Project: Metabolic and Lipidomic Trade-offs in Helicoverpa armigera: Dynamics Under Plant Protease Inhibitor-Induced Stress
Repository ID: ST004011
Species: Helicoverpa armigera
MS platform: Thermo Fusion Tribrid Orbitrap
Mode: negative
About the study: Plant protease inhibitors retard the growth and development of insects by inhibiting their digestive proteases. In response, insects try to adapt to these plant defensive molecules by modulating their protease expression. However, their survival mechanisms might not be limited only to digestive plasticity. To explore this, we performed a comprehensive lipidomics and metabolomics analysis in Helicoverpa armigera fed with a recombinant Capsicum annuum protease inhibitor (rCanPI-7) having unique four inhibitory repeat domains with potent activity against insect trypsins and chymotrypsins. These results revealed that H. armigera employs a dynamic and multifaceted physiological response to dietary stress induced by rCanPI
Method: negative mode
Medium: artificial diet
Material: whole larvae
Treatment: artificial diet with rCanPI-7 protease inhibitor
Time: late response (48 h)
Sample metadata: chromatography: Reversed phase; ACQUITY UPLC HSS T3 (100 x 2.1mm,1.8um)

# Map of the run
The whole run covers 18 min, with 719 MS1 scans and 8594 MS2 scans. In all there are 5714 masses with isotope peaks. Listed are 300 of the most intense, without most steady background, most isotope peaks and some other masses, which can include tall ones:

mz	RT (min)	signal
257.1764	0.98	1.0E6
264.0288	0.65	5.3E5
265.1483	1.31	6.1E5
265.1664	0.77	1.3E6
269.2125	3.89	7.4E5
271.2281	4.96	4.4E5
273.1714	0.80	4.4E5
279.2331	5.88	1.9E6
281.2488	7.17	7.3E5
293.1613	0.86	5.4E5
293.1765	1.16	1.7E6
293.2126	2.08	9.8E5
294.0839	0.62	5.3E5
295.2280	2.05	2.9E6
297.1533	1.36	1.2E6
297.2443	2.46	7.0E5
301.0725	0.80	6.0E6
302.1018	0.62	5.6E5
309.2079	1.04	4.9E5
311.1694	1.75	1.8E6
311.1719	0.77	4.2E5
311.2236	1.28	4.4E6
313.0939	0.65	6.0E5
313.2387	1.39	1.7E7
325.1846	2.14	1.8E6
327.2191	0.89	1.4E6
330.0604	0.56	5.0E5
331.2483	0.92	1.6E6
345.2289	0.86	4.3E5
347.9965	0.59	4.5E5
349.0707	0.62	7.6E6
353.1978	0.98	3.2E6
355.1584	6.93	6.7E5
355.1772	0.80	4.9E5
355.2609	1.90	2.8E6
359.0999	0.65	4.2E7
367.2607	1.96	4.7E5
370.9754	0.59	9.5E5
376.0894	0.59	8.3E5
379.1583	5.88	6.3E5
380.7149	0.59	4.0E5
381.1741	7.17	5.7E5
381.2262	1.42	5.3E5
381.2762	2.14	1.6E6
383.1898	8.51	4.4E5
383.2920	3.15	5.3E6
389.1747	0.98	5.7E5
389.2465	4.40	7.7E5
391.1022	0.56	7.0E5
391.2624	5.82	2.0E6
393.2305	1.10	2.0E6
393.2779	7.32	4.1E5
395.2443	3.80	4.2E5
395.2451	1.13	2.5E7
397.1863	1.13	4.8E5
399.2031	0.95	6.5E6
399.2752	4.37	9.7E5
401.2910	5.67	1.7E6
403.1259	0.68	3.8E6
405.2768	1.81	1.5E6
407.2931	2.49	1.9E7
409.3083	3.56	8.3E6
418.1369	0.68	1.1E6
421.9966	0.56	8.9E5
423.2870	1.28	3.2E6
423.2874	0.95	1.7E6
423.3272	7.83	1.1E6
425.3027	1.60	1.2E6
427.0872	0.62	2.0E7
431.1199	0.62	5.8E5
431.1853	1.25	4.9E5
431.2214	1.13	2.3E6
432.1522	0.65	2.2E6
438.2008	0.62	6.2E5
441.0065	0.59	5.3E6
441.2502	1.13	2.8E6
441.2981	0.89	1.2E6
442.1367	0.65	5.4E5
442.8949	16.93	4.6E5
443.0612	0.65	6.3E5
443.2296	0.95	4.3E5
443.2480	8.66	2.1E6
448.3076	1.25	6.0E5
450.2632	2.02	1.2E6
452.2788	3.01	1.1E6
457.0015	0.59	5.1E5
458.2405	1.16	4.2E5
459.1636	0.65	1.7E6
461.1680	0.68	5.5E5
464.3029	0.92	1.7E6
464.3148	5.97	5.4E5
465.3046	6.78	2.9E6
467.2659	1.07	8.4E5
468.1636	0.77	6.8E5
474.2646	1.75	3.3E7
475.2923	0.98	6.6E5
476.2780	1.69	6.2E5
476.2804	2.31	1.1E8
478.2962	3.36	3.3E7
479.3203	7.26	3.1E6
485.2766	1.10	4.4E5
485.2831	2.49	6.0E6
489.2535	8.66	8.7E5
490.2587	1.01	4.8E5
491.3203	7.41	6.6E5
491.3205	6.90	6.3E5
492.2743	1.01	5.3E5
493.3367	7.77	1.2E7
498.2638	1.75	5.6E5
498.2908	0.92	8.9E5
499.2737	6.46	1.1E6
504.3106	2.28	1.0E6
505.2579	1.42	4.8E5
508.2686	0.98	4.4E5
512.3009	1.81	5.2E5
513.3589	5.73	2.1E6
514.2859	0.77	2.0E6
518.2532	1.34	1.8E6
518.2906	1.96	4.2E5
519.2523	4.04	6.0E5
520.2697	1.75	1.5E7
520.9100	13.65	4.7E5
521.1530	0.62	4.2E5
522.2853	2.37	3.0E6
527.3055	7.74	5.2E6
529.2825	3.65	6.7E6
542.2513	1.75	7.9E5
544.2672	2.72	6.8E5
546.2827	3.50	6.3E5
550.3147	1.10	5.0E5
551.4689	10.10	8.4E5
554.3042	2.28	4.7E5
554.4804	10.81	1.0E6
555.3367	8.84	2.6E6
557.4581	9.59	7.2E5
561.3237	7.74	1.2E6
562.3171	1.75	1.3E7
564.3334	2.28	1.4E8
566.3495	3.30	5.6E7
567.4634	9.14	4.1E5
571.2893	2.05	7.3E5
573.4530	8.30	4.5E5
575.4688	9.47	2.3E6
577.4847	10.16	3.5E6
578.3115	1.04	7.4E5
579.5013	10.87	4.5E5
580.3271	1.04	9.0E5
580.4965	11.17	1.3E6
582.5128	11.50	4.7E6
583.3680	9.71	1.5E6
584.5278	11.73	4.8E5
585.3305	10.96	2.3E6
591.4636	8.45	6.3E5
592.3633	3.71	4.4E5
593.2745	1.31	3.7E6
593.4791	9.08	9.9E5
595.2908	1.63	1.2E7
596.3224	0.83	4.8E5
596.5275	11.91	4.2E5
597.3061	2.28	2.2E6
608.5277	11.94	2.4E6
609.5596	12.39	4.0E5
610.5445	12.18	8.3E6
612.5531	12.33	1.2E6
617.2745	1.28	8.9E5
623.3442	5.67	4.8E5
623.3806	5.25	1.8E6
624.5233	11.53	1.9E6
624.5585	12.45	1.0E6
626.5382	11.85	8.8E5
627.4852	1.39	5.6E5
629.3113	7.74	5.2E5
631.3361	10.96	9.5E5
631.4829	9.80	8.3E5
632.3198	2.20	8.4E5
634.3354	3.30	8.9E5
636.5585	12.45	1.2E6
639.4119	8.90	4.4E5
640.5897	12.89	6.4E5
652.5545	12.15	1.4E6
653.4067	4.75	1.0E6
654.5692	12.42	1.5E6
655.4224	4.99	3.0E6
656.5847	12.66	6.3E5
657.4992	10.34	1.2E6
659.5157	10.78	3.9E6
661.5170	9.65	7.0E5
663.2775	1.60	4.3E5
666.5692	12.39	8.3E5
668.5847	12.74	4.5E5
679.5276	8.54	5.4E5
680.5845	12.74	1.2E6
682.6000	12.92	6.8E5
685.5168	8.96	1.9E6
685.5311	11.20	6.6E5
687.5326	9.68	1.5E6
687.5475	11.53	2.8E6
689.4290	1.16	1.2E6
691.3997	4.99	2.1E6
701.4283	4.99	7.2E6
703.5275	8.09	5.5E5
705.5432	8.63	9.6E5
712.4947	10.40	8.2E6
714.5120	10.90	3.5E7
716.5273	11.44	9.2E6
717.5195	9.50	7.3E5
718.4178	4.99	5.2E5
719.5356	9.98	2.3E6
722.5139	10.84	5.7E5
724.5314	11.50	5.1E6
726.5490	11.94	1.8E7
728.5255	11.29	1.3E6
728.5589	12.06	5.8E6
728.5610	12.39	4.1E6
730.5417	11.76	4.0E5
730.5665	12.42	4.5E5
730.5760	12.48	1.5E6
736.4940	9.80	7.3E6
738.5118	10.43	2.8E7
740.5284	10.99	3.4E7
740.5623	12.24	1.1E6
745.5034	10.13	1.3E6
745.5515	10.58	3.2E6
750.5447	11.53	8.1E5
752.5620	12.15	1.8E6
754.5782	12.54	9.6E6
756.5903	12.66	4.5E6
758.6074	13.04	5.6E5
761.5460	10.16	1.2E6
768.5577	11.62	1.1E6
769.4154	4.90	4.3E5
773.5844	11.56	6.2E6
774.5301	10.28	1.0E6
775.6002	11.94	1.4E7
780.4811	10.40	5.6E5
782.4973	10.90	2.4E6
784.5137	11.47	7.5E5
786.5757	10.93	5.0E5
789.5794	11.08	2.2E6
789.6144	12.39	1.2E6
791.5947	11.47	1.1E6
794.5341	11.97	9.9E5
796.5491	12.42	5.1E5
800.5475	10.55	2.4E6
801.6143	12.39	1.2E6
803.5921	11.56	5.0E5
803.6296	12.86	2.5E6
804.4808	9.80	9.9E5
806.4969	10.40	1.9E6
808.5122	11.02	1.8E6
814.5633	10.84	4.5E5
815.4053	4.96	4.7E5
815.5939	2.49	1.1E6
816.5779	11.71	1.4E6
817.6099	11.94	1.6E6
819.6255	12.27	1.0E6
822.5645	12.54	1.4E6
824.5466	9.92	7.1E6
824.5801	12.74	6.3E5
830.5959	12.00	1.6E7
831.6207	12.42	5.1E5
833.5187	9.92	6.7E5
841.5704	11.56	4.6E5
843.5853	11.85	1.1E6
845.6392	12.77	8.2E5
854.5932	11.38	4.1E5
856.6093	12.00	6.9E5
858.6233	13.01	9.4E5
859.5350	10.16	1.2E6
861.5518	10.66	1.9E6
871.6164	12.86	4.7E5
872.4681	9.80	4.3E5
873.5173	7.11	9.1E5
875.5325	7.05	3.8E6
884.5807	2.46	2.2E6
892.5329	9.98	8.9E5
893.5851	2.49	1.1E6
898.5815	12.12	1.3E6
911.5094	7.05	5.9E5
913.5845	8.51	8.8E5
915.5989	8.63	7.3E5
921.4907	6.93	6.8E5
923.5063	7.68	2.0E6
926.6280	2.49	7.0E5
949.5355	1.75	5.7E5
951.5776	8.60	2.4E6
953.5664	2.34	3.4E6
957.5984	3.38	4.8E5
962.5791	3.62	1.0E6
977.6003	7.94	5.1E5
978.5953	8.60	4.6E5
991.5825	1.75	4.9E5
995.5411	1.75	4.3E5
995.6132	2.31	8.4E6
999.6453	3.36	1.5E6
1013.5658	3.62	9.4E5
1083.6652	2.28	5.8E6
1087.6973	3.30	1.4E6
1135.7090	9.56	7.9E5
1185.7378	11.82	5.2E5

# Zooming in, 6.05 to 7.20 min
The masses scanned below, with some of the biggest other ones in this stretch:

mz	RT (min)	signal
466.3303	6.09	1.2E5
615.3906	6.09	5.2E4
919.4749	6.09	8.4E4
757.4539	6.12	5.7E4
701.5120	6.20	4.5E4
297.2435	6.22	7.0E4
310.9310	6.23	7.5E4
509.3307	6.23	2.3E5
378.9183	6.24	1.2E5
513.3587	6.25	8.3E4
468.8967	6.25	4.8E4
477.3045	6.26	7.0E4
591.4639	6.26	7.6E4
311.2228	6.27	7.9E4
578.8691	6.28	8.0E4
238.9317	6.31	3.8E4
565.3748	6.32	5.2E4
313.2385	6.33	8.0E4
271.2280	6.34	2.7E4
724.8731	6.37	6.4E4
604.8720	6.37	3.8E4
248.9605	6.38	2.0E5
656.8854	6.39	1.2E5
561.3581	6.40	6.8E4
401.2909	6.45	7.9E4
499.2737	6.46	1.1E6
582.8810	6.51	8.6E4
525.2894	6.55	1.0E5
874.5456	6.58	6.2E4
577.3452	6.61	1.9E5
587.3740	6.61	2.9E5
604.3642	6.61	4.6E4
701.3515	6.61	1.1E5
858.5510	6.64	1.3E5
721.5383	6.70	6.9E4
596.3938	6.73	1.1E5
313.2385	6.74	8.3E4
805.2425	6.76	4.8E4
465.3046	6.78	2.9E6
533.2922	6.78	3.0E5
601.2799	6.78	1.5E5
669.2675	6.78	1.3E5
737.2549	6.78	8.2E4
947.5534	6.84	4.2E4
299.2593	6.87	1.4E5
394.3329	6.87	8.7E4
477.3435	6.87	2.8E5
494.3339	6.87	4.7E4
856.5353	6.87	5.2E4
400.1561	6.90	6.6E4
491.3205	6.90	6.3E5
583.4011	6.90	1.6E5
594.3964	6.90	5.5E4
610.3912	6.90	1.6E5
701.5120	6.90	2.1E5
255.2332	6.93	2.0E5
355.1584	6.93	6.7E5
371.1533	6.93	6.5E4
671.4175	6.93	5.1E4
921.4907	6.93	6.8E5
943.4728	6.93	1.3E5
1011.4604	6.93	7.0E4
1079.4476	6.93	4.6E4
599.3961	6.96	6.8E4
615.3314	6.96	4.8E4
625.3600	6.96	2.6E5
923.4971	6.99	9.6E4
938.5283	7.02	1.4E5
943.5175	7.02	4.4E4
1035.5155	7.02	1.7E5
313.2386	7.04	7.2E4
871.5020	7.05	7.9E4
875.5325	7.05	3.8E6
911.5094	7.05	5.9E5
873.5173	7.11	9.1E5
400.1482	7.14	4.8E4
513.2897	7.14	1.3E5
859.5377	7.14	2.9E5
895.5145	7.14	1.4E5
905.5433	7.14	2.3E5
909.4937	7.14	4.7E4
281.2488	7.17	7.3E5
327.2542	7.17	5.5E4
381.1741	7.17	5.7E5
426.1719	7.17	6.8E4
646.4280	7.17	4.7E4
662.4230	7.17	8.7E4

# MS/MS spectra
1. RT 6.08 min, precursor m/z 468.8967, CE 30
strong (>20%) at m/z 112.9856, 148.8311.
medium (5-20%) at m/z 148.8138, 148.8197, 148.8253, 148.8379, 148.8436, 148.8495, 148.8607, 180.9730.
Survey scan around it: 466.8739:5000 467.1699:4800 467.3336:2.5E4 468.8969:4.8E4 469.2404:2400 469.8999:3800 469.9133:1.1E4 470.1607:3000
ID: Reads as inorganic or metal-containing ion. (p = 0.80)

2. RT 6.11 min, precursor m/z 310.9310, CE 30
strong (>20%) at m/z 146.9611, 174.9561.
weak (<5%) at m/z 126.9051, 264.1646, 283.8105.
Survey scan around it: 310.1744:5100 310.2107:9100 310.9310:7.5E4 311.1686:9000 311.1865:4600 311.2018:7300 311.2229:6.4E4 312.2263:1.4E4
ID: Reads as inorganic or metal-containing ion. A better scan would help confirm this. (p = 0.78) The spectrum may be mixed.

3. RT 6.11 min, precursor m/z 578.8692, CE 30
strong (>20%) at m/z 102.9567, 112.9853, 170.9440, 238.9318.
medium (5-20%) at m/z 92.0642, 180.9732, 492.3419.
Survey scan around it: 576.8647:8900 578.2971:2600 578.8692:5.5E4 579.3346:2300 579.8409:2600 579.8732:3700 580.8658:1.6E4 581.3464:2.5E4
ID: Reads as inorganic or metal-containing ion. (p = 0.80)

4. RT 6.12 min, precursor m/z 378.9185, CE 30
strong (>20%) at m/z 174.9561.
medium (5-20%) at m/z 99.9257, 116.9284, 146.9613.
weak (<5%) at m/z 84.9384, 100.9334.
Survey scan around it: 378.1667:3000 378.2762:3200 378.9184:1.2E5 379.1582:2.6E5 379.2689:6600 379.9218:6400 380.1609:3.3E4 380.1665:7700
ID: Reads as inorganic or metal-containing ion. A better scan would help confirm this. (p = 0.78) The spectrum may be mixed.

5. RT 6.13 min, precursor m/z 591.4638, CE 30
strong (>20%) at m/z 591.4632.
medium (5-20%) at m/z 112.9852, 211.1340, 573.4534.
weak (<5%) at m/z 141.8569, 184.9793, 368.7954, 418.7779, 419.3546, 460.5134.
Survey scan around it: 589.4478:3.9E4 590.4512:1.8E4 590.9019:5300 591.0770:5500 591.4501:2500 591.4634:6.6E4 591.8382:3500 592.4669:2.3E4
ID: Best ion formula, uncertain: C36H63O6-.

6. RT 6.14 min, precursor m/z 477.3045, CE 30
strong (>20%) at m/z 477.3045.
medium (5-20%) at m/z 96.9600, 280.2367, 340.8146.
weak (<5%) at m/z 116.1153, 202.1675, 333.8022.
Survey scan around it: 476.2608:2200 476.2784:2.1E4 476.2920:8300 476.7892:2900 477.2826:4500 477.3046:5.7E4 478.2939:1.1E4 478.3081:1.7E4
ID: Best ion formula, uncertain: C28H45O4S-.

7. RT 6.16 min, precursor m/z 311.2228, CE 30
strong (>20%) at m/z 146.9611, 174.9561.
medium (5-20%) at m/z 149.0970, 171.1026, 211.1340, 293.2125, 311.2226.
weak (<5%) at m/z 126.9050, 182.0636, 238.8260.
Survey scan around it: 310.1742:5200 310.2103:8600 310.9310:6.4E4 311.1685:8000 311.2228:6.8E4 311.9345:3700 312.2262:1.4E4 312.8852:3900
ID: Best ion formula, uncertain: C18H31O4-. Some main peaks are unassigned, so the spectrum may be mixed. The spectrum may be mixed.

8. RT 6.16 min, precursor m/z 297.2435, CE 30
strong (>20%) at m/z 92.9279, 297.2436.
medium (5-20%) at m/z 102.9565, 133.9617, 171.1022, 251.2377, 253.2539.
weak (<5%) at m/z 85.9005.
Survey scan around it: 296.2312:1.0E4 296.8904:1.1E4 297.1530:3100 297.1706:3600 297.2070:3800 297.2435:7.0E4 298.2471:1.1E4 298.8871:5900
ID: Best ion formula, uncertain: C18H33O3-.

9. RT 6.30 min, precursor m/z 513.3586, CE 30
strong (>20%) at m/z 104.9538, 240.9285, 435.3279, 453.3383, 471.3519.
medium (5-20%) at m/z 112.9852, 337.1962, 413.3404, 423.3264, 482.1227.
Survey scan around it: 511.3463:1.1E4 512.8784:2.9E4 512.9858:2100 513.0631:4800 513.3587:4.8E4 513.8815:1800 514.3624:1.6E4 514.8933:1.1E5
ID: Best ion formula, uncertain: C32H49O5-. Some main peaks are unassigned, so the spectrum may be mixed.

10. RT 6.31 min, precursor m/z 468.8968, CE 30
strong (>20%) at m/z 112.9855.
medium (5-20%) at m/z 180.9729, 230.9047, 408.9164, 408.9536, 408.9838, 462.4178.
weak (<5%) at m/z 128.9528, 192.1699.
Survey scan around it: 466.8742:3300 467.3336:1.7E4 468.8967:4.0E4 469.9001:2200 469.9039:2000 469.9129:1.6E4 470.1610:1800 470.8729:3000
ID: Reads as inorganic or metal-containing ion. (p = 0.65)

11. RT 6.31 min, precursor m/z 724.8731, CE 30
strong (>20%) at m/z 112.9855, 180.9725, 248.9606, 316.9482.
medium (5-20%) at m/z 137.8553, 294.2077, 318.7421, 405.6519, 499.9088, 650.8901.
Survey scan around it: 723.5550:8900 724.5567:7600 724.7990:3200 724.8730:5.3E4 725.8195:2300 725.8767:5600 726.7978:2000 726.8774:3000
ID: Reads as salt cluster ion (C11H7O18F6Na8-). (p = 0.87)

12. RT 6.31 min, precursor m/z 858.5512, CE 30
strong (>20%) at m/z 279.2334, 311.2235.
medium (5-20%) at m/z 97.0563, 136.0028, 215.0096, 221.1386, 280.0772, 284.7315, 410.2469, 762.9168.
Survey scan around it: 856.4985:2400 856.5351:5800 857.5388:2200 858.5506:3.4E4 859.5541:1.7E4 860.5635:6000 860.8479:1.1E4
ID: Tentatively the lipid PS 38:3 (C44H80NO10P, [M+HCOO]-). (p = 0.63).
Peak assignments:
- 311.2235 = C18H31O4-
- 279.2334 = C18H31O2-

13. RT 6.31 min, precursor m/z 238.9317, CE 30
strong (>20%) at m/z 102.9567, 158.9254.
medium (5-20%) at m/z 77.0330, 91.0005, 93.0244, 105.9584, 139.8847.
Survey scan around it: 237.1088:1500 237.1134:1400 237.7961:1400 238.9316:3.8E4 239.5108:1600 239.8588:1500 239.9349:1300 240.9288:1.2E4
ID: Reads as inorganic or metal-containing ion. A better scan would help confirm this. (p = 0.78)

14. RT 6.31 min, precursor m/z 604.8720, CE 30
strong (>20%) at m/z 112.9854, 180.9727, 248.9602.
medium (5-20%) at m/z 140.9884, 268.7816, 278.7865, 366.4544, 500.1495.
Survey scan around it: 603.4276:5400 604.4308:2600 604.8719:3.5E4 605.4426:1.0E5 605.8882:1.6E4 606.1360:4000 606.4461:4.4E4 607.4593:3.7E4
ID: Reads as inorganic or metal-containing ion. (p = 0.80) The spectrum may be mixed.

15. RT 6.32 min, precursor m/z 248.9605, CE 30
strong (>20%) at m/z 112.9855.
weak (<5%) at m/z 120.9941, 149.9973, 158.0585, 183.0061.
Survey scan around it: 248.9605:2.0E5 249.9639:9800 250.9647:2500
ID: Reads as inorganic or metal-containing ion. (p = 0.65)

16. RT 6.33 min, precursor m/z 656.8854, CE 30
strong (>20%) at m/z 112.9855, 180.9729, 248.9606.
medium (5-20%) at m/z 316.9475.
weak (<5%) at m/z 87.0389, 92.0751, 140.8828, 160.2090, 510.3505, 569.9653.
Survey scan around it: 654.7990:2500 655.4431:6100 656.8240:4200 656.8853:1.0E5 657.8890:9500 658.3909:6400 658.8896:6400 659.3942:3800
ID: Reads as inorganic or metal-containing ion. (p = 0.80)

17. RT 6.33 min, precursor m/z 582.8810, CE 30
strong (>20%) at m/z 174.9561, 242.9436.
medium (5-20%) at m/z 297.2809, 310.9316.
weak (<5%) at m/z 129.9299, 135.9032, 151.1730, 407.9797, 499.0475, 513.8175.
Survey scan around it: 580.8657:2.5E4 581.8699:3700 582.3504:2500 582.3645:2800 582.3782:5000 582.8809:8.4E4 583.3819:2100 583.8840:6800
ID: Reads as inorganic or metal-containing ion. (p = 0.80)

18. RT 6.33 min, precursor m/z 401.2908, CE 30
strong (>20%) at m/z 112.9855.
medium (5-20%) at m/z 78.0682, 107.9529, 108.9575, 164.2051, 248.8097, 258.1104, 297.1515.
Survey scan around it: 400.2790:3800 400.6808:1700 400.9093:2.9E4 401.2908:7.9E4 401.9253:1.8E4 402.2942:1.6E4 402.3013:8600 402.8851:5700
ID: Best ion formula, uncertain: C22H41O6-. Some main peaks are unassigned, so the spectrum may be mixed.

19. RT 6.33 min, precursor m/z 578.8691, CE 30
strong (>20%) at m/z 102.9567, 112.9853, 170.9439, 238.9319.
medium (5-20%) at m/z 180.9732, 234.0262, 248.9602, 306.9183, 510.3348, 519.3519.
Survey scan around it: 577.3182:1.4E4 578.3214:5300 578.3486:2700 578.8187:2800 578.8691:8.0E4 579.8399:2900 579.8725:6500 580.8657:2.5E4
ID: Reads as inorganic or metal-containing ion. (p = 0.80)

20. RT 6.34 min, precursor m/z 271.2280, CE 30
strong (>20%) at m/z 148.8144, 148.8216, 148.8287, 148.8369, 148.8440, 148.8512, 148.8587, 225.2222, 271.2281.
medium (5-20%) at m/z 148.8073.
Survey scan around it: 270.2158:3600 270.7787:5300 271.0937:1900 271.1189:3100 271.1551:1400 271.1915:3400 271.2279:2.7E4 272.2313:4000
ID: Composition C16H31O3-; not identified further. A better scan would help confirm this. Some main peaks are unassigned, so the spectrum may be mixed.

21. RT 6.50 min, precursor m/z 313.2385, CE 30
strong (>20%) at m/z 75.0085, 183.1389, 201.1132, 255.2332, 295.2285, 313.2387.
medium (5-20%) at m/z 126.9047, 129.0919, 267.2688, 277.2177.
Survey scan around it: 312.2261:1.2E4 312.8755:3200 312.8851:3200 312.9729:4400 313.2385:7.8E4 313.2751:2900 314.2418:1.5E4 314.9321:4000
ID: Composition C18H33O4-; not identified further. (p = 1.00). Class: Fatty Acyls.
Peak assignments:
- 313.2387 = C18H33O4- (precursor)
- 295.2285 = C18H31O3- (loss of H2O)
- 277.2177 = C18H29O2- (loss of 2 H2O)
- 255.2332 = C16H31O2- (loss of C2H2O2)
- 201.1132 = C10H17O4-
- 183.1389 = C11H19O2-
- 129.0919 = C7H13O2-
- 75.0085 = C2H3O3-

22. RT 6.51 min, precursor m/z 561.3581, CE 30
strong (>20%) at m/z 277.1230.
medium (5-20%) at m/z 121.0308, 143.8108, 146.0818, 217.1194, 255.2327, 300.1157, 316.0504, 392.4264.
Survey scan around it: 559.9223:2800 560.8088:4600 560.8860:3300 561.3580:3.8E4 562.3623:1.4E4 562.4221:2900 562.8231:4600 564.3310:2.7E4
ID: Composition C28H53N2O7S-; not identified further. (p = 0.91).
Peak assignments:
- 255.2327 = C16H31O2-
- 217.1194 = C9H17N2O4-
- 146.0818 = C6H12NO3-

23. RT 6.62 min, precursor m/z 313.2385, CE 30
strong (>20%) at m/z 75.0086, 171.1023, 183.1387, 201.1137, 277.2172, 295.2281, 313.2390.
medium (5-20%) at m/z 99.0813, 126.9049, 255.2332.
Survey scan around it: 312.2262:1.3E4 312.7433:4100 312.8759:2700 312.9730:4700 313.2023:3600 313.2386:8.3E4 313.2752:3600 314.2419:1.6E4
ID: Composition C18H33O4-; not identified further. (p = 1.00).
Peak assignments:
- 313.2390 = C18H33O4- (precursor)
- 295.2281 = C18H31O3- (loss of H2O)
- 277.2172 = C18H29O2- (loss of 2 H2O)
- 255.2332 = C16H31O2- (loss of C2H2O2)
- 201.1137 = C10H17O4-
- 183.1387 = C11H19O2-
- 171.1023 = C9H15O3-
- 99.0813 = C6H11O-
- 75.0086 = C2H3O3-

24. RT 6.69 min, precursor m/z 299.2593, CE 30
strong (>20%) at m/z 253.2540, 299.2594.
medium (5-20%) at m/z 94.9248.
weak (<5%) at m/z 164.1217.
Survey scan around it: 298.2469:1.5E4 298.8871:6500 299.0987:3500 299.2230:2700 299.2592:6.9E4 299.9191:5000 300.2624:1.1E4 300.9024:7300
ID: Composition C18H35O3-; not identified further. (p = 1.00). Class: Fatty Acyls.
Peak assignments:
- 299.2594 = C18H35O3- (precursor)
- 253.2540 = C17H33O- (loss of CH2O2)

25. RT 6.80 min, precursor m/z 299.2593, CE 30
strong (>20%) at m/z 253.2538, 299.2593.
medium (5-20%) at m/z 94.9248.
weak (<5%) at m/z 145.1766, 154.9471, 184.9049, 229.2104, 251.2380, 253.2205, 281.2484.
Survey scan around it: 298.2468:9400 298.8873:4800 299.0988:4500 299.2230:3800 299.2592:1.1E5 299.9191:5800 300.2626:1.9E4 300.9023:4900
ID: Composition C18H35O3-; not identified further. (p = 0.98). Class: Fatty Acyls. A better scan would help confirm this.
Peak assignments:
- 299.2593 = C18H35O3- (precursor)
- 253.2538 = C17H33O- (loss of CH2O2)

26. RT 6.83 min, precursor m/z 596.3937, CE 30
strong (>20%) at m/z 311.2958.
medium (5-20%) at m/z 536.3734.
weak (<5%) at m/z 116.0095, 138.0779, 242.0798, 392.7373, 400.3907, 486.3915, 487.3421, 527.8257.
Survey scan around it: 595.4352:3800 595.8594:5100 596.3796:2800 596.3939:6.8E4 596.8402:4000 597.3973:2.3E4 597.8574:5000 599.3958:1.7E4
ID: Lipid: LPC 20:0 (C28H58NO7P, [M+HCOO]-).
Peak assignments:
- 536.3734 = C27H55NO7P- (loss of C2H4O2)
- 311.2958 = C20H39O2-

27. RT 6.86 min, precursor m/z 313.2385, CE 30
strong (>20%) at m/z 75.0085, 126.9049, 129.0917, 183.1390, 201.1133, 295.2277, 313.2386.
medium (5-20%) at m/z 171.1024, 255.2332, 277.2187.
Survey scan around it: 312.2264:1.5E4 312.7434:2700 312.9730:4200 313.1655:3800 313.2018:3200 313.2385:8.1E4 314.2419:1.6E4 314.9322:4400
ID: Composition C18H33O4-; not identified further. (p = 1.00). Class: Fatty Acyls.
Peak assignments:
- 313.2386 = C18H33O4- (precursor)
- 295.2277 = C18H31O3- (loss of H2O)
- 277.2187 = C18H29O2- (loss of 2 H2O)
- 255.2332 = C16H31O2- (loss of C2H2O2)
- 201.1133 = C10H17O4-
- 183.1390 = C11H19O2-
- 171.1024 = C9H15O3-
- 129.0917 = C7H13O2-
- 75.0085 = C2H3O3-

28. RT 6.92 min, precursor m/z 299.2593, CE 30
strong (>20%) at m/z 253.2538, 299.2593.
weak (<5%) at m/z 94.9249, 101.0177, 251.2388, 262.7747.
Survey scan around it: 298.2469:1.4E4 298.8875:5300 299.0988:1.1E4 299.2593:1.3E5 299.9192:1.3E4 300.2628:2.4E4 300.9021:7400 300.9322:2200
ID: Composition C18H35O3-; not identified further. (p = 1.00).
Peak assignments:
- 299.2593 = C18H35O3- (precursor)
- 253.2538 = C17H33O- (loss of CH2O2)

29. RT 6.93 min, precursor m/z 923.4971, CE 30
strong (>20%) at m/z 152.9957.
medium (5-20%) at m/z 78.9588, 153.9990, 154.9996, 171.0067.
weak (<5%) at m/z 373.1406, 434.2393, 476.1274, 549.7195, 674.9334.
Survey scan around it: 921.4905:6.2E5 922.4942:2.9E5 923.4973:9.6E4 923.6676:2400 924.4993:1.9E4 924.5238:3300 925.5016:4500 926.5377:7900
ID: [M-H]- of C45H80O15P2; a weak lead is CCC=CC=CC=CCCCCCCCCCC(=O)OCC(O)COP(=O)(O)OCC(O)COP(=O)(O)OCC(O)COC(=O)CCCCCCCCC=CC=CCCCCC or something close to it. (p = 0.52) Class: Glycerophospholipids. What was isolated is the M+2 isotope of that ion.

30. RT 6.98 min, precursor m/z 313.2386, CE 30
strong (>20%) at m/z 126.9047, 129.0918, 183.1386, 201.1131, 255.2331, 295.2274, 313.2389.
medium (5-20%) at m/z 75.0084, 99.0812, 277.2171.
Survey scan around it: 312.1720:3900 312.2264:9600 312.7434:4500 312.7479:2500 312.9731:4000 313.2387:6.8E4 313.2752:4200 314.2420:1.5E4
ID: Composition C18H33O4-; not identified further. (p = 1.00). Class: Fatty Acyls.
Peak assignments:
- 313.2389 = C18H33O4- (precursor)
- 295.2274 = C18H31O3- (loss of H2O)
- 277.2171 = C18H29O2- (loss of 2 H2O)
- 255.2331 = C16H31O2- (loss of C2H2O2)
- 201.1131 = C10H17O4-
- 183.1386 = C11H19O2-
- 129.0918 = C7H13O2-
- 99.0812 = C6H11O-
- 75.0084 = C2H3O3-

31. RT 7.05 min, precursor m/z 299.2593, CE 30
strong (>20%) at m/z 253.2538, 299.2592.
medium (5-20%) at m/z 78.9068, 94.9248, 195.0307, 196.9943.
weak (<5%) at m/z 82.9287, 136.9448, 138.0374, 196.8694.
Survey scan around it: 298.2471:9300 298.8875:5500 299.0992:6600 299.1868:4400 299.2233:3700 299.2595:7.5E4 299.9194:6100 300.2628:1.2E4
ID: Composition C18H35O3-; not identified further. (p = 1.00). Class: Fatty Acyls.
Peak assignments:
- 299.2592 = C18H35O3- (precursor)
- 253.2538 = C17H33O- (loss of CH2O2)

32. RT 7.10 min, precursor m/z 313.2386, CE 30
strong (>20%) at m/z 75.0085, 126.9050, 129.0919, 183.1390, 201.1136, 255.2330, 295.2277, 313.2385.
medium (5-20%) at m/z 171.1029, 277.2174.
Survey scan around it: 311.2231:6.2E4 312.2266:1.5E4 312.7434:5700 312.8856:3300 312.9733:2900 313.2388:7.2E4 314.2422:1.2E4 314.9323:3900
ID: Composition C18H33O4-; not identified further. (p = 1.00). Class: Fatty Acyls.
Peak assignments:
- 313.2385 = C18H33O4- (precursor)
- 295.2277 = C18H31O3- (loss of H2O)
- 277.2174 = C18H29O2- (loss of 2 H2O)
- 255.2330 = C16H31O2- (loss of C2H2O2)
- 201.1136 = C10H17O4-
- 183.1390 = C11H19O2-
- 171.1029 = C9H15O3-
- 129.0919 = C7H13O2-
- 75.0085 = C2H3O3-

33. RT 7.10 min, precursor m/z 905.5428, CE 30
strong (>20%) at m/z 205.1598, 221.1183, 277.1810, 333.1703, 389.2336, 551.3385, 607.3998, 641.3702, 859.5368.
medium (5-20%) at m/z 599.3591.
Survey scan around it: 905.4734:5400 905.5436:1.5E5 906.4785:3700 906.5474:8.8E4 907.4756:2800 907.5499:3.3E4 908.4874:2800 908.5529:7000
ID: Neutral losses: CH2O2 to 859.5368.

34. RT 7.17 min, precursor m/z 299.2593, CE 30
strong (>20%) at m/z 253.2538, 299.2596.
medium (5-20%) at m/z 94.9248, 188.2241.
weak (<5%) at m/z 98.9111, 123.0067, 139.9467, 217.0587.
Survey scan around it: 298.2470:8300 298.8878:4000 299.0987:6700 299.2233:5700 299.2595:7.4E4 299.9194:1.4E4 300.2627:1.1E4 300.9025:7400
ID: Composition C18H35O3-; not identified further. (p = 1.00). Class: Fatty Acyls.
Peak assignments:
- 299.2596 = C18H35O3- (precursor)
- 253.2538 = C17H33O- (loss of CH2O2)

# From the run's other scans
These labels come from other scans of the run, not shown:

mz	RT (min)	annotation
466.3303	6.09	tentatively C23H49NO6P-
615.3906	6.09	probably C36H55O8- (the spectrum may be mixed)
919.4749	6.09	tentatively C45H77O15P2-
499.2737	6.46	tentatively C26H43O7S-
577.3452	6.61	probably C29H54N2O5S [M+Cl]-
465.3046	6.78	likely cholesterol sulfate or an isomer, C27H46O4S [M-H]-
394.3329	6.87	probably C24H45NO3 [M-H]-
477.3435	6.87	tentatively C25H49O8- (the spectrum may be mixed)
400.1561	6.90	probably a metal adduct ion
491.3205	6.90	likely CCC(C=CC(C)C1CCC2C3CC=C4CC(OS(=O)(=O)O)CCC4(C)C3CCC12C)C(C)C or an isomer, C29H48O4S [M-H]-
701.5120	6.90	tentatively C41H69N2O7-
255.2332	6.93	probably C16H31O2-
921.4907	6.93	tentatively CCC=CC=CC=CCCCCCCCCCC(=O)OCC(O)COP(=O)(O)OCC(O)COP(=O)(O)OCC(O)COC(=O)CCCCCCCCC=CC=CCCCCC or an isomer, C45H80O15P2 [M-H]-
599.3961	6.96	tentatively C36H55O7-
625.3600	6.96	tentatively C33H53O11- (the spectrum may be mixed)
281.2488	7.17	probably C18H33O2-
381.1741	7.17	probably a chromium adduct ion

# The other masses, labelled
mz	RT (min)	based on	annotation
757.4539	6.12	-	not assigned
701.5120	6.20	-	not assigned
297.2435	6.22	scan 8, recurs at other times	tentatively C18H33O3- (perhaps background, or a peak's tail)
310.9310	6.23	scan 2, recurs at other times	probably an inorganic or metal-containing ion (perhaps background, or a peak's tail)
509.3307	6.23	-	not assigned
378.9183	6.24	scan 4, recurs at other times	probably an inorganic or metal-containing ion (perhaps background, or a peak's tail)
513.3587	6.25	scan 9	tentatively C32H49O5- (the spectrum may be mixed)
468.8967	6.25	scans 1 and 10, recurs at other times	probably an inorganic or metal-containing ion (perhaps background, or a peak's tail)
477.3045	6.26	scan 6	tentatively C28H45O4S-
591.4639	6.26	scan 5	tentatively C36H63O6-
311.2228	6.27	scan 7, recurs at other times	tentatively C18H31O4- (the spectrum may be mixed) (perhaps background, or a peak's tail)
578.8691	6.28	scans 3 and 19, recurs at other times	probably an inorganic or metal-containing ion (perhaps background, or a peak's tail)
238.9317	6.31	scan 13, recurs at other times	probably an inorganic or metal-containing ion (perhaps background, or a peak's tail)
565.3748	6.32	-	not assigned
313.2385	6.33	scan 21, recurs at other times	C18H33O4- (perhaps background, or a peak's tail)
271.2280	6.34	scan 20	probably C16H31O3- (the spectrum may be mixed)
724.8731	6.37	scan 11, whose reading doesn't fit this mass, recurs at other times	not assigned (perhaps background, or a peak's tail)
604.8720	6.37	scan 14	probably an inorganic or metal-containing ion
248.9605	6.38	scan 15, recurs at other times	probably an inorganic or metal-containing ion (perhaps background, or a peak's tail)
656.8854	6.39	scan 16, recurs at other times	probably an inorganic or metal-containing ion (perhaps background, or a peak's tail)
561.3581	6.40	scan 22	C28H53N2O7S-
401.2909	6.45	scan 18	tentatively C22H41O6- (the spectrum may be mixed)
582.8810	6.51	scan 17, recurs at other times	probably an inorganic or metal-containing ion (perhaps background, or a peak's tail)
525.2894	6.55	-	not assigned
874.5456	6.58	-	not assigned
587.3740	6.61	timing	probably [M+HCOO]- of the molecule that gives 577.3452 (C29H54N2O5S)
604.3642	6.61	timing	probably [M+NO3]- of the molecule that gives 577.3452 (C29H54N2O5S)
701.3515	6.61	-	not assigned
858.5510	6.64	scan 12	tentatively PS 38:3, C44H80NO10P [M+HCOO]-
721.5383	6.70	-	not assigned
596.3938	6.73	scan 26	LPC 20:0, C28H58NO7P [M+HCOO]-
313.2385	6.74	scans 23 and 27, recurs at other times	C18H33O4- (perhaps background, or a peak's tail)
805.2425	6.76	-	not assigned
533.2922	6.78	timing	probably [M-H+HCOONa]- of the molecule that gives 465.3046 (likely cholesterol sulfate or an isomer)
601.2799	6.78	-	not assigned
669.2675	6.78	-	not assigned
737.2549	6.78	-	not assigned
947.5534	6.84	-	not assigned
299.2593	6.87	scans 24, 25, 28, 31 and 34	C18H35O3-
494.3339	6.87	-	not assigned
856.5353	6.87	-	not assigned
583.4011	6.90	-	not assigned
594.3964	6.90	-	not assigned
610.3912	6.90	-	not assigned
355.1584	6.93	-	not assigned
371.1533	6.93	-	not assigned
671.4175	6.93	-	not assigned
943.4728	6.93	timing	probably [M+Na-2H]- of the molecule that gives 921.4907 (C45H80O15P2)
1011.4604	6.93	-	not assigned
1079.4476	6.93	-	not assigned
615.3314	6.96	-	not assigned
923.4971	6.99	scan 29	perhaps an isotope peak of C45H79O15P2-
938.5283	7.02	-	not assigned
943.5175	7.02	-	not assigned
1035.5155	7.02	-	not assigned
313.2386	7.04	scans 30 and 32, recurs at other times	C18H33O4- (perhaps background, or a peak's tail)
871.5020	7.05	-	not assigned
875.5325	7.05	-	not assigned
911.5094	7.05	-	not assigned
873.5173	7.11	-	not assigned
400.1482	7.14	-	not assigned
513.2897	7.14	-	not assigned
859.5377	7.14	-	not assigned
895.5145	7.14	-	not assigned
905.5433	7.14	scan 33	not assigned
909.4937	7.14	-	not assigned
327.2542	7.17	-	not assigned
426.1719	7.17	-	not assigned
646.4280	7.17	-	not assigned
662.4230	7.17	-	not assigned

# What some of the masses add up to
- At 6.61 min, 3 masses probably come from one molecule, C29H54N2O5S: 577.3452 [M+Cl]-, 587.3740 [M+HCOO]- and 604.3642 [M+NO3]-.
- At 6.78 min, 2 masses probably come from one molecule, likely cholesterol sulfate or an isomer (C27H46O4S): 465.3046 [M-H]- and 533.2922 [M-H+HCOONa]-.
- At 6.93 min, 2 masses probably come from one molecule, tentatively CCC=CC=CC=CCCCCCCCCCC(=O)OCC(O)COP(=O)(O)OCC(O)COP(=O)(O)OCC(O)COC(=O)CCCCCCCCC=CC=CCCCCC or an isomer (C45H80O15P2): 921.4907 [M-H]- and 943.4728 [M+Na-2H]-.